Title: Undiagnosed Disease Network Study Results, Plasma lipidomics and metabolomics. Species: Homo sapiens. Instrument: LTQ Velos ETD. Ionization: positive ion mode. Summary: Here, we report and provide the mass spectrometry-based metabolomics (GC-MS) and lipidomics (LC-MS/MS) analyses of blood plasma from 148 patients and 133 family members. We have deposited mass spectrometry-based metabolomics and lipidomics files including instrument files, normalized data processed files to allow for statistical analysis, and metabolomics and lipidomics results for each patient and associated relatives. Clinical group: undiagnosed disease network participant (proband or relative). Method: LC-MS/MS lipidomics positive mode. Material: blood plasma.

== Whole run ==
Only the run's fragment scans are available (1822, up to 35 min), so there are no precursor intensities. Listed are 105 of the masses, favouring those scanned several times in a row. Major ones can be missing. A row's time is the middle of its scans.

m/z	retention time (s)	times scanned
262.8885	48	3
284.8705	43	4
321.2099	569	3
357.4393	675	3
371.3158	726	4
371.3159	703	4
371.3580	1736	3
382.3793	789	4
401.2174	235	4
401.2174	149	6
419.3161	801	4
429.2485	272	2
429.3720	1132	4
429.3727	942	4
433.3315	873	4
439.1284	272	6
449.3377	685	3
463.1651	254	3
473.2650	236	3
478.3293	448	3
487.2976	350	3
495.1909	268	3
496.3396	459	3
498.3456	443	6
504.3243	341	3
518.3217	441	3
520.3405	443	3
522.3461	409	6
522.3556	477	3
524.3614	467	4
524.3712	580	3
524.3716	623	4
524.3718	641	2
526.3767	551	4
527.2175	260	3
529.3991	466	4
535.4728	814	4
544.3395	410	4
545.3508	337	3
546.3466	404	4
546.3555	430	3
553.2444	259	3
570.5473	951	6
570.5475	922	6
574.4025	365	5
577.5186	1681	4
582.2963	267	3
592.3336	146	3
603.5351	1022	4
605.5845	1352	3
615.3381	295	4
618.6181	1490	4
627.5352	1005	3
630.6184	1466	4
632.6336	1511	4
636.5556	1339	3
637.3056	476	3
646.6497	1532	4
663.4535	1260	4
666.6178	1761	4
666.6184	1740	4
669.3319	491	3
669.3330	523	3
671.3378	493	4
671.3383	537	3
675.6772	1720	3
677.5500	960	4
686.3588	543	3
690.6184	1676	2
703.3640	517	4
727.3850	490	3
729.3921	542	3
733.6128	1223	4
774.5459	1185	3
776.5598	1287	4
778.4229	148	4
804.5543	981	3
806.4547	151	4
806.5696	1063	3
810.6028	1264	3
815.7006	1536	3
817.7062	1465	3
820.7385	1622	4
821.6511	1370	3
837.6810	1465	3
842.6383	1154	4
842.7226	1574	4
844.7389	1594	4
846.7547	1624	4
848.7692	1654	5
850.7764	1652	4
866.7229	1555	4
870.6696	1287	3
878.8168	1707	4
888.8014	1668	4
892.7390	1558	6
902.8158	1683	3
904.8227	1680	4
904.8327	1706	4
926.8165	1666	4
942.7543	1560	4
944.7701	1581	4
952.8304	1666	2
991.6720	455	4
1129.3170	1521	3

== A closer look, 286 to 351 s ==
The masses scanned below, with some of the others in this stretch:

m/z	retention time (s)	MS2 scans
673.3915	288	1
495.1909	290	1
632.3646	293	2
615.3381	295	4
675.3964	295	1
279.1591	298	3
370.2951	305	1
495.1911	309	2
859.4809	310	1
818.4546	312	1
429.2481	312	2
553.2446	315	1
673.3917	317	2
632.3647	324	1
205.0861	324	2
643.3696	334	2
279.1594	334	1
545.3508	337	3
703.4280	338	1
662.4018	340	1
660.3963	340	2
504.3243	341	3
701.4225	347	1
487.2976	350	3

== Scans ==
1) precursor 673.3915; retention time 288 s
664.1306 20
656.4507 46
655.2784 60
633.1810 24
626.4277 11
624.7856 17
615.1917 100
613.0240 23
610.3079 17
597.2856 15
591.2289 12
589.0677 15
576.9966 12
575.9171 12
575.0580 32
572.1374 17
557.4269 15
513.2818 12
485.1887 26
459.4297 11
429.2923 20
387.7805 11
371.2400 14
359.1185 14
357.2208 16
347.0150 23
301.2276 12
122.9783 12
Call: Ion formula probably C33H57N2O12+. This ion alone may not settle the call. Some main peaks are unassigned, so the spectrum may be mixed.

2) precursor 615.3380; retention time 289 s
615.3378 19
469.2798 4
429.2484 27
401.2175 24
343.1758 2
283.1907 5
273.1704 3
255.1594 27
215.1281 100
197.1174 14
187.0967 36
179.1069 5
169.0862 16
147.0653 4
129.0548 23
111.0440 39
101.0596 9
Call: Assigned product ions: 215.1281 C11H19O4+, 187.0967 C9H15O4+, 111.0440 C6H7O2+. Ion formula probably C31H51O12+. Confidence 0.54.

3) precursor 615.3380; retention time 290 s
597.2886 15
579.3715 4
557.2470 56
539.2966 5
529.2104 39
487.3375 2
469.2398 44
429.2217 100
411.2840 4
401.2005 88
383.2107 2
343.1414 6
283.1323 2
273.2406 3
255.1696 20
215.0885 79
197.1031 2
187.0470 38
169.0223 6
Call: The ion is C31H51O12+. This ion alone may not settle the call. Some main peaks are unassigned, so the spectrum may be mixed.

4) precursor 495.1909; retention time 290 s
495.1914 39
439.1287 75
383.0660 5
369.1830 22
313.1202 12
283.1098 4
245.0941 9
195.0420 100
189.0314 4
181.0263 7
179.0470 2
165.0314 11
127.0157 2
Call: Precursor loses C4H8 to 439.1287. Formula candidates: C21H37O9P2+ 0.85. The first would be C21H36O9P2 as [M+H]+. Under C21H37O9P2+: fragments: 439.1287 C17H29O9P2+, 195.0420 C6H12O5P+. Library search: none.

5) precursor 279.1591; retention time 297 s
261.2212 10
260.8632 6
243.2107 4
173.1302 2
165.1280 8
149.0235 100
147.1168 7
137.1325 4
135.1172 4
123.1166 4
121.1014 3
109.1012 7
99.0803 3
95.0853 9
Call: Fragment formulas: 165.1280 C11H17O+, 149.0235 C8H5O3+, 109.1012 C8H13+, 95.0853 C7H11+. Likely formula C16H22O4 ([M+H]+, ion C16H23O4+). Confidence 1.00.
Candidates for C16H22O4 [M+H]+, with the chance of each:
  20% Dibutyl phthalate, CCCCOC(=O)c1ccccc1C(=O)OCCCC
  11% Diisobutyl phthalate, CC(C)COC(=O)c1ccccc1C(=O)OCC(C)C
  6% MEHP, CCCCC(CC)COC(=O)c1ccccc1C(=O)O
  6% Di-tert-butyl phthalate, CC(C)(C)OC(=O)c1ccccc1C(=O)OC(C)(C)C
  5% di-sec-butyl phthalate, CCC(C)OC(=O)c1ccccc1C(=O)OC(C)CC
  52% other

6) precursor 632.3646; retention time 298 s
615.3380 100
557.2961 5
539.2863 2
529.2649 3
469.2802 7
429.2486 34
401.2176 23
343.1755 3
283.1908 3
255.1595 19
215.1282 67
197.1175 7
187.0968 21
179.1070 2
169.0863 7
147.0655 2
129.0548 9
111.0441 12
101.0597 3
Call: Likely formula C31H50O12 ([M+NH4]+, ion C31H54NO12+). Confidence 0.94.

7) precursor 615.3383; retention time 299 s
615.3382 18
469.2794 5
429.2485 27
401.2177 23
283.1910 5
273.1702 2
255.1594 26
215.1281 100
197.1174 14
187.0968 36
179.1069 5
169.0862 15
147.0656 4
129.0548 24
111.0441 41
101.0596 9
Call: Elutes with scan 6, and the two masses fit one molecule, C31H50O12, as [M+NH4]+ there and [M+H]+ here. The ion is then C31H51O12+.

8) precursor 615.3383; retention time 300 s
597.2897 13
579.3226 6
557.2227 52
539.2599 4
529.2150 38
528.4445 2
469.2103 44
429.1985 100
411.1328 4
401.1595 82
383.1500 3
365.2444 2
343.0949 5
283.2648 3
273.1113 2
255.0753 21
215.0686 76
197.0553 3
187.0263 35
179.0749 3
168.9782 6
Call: Comes out with scan 6, and the two masses fit one molecule, C31H50O12, as [M+NH4]+ there and [M+H]+ here. So this ion is probably C31H51O12+.

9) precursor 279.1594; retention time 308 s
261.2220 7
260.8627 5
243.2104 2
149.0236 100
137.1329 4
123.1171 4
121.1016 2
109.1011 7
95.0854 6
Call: [M+H]+ of C16H22O4; a weak lead is Dibutyl phthalate, CCCCOC(=O)c1ccccc1C(=O)OCCCC or something close to it. Confidence 0.50. Likely class: Benzene and substituted derivatives.

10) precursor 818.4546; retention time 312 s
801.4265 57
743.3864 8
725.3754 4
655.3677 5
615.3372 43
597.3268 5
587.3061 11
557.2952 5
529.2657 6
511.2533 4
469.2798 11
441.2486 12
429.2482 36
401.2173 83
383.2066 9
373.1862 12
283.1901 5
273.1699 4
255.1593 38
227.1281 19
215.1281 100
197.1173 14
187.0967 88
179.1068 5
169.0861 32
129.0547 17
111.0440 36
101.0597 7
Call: Precursor loses NH3 to 801.4265. Low-mass fragments fit 129.0547 C6H9O3+, 111.0440 C6H7O2+, 101.0597 C5H9O2+. No confident formula. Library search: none.

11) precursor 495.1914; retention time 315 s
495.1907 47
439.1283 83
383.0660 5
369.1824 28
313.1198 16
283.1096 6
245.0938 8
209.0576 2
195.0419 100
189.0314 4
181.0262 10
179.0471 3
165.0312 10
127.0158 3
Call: Precursor loses C4H8 to 439.1283. Formula candidates: C21H37O9P2+ 0.64. The first would be C21H36O9P2 as [M+H]+. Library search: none.

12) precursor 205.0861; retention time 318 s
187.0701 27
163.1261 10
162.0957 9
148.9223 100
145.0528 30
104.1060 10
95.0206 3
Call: Ion formula probably C12H13O3+. A better scan would help confirm this. Some main peaks are unassigned, so the spectrum may be mixed.

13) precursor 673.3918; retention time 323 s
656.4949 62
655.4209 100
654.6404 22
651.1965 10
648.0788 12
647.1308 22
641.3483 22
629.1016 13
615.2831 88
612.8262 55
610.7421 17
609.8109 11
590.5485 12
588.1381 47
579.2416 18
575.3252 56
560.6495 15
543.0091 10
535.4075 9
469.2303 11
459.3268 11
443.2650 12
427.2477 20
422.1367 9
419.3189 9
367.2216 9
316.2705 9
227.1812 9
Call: Ion formula probably C36H58NaO10+. Some main peaks are unassigned, so the spectrum may be mixed.

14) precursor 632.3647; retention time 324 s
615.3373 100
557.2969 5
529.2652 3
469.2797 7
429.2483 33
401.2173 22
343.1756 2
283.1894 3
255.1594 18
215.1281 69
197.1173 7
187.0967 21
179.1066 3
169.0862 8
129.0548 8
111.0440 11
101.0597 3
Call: Peaks explained: 615.3373 C31H51O12+, 429.2483 C22H37O8+, 215.1281 C11H19O4+. Likely formula C31H50O12 ([M+NH4]+, ion C31H54NO12+). Confidence 0.94.

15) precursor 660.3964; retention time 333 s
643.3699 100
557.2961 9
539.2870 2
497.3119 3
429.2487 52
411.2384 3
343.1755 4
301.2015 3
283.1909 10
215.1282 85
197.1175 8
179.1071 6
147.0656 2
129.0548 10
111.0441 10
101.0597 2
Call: Precursor loses NH3 to 643.3699. Likely formula C33H54O12 ([M+NH4]+, ion C33H58NO12+). Confidence 0.86.
Candidates for C33H54O12 [M+NH4]+, with the chance of each:
  50% CC1(C)COC(=O)CCCCC(=O)OCC(C)(C)COC(=O)CCCCC(=O)OCC(C)(C)COC(=O)CCCCC(=O)OC1
  4% O=C1CCCCC(=O)OCCCCCOC(=O)CCCCC(=O)OCCCCCOC(=O)CCCCC(=O)OCCCCCO1 (in silico)
  46% other

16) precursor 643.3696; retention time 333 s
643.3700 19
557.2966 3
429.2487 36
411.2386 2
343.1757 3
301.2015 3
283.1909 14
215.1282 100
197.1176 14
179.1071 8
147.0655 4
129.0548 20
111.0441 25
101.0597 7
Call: Fragment formulas: 429.2487 C22H37O8+, 215.1282 C11H19O4+, 111.0441 C6H7O2+. Ion formula probably C33H55O12+. Confidence 0.76.

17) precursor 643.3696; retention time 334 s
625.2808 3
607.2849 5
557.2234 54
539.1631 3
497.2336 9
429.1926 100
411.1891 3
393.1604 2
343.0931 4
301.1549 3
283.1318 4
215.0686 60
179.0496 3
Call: Ion formula probably C33H55O12+. A better scan would help confirm this.

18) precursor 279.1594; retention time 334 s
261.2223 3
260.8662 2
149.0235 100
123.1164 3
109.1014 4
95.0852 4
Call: [M+H]+ of C16H22O4; a weak lead is Dibutyl phthalate, CCCCOC(=O)c1ccccc1C(=O)OCCCC or something close to it. Confidence 0.51. Likely class: Benzene and substituted derivatives.

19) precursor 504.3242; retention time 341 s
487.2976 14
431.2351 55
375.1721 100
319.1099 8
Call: Precursor loses NH3 to 487.2976. Fragment formulas: 431.2351 C25H36O4P+, 375.1721 C21H28O4P+. Ion formula probably C29H47NO4P+. Confidence 0.59.
Candidates for C29H43O4P [M+NH4]+, with the chance of each:
  47% CC(C)(C)c1cc2c(c(C(C)(C)C)c1)OP(=O)(O)Oc1c(cc(C(C)(C)C)cc1C(C)(C)C)C2
  53% other

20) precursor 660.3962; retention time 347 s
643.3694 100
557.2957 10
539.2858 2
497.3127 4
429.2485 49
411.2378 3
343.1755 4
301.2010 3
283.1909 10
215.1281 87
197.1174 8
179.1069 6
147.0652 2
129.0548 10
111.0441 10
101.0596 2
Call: Precursor loses NH3 to 643.3694. Assigned ions: 643.3694 C33H55O12+, 429.2485 C22H37O8+, 215.1281 C11H19O4+, 111.0441 C6H7O2+. Likely formula C33H54O12 ([M+NH4]+, ion C33H58NO12+). Confidence 0.86.
Candidates for C33H54O12 [M+NH4]+, with the chance of each:
  50% CC1(C)COC(=O)CCCCC(=O)OCC(C)(C)COC(=O)CCCCC(=O)OCC(C)(C)COC(=O)CCCCC(=O)OC1
  4% O=C1CCCCC(=O)OCCCCCOC(=O)CCCCC(=O)OCCCCCOC(=O)CCCCC(=O)OCCCCCO1 (in silico)
  46% other

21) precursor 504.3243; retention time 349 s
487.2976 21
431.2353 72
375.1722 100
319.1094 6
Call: Precursor loses NH3 to 487.2976. Ion formula probably C29H47NO4P+. Confidence 0.59.
Candidates for C29H43O4P [M+NH4]+, with the chance of each:
  47% CC(C)(C)c1cc2c(c(C(C)(C)C)c1)OP(=O)(O)Oc1c(cc(C(C)(C)C)cc1C(C)(C)C)C2
  53% other

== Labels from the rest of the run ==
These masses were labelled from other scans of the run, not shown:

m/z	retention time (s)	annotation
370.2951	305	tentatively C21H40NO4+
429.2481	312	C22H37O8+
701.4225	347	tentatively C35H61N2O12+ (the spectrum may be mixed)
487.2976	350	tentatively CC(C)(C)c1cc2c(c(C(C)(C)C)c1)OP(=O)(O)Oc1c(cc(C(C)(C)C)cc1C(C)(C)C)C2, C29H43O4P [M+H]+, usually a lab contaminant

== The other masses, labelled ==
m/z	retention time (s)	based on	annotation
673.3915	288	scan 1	tentatively C33H57N2O12+ (the spectrum may be mixed)
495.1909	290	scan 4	not assigned
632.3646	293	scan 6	probably C31H50O12 [M+NH4]+
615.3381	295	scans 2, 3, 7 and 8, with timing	probably [M+H]+ of the molecule that gives 632.3646 (C31H50O12)
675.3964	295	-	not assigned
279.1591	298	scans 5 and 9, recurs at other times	tentatively Dibutyl phthalate or an isomer, C16H22O4 [M+H]+, usually a lab contaminant (perhaps background, or a peak's tail)
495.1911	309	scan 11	not assigned
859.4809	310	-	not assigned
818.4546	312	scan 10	not assigned
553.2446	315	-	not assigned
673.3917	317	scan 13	tentatively C36H58NaO10+ (the spectrum may be mixed)
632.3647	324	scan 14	probably C31H50O12 [M+NH4]+
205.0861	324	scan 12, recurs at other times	tentatively C12H13O3+ (the spectrum may be mixed) (perhaps background, or a peak's tail)
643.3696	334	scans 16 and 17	tentatively C33H55O12+
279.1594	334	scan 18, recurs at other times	tentatively Dibutyl phthalate or an isomer, C16H22O4 [M+H]+, usually a lab contaminant (perhaps background, or a peak's tail)
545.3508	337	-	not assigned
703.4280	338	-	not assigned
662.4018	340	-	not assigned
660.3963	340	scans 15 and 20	probably C33H54O12 [M+NH4]+
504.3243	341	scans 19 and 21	tentatively C29H47NO4P+

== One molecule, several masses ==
- At 293 s, 2 masses probably come from one molecule, C31H50O12: 632.3646 [M+NH4]+ and 615.3381 [M+H]+.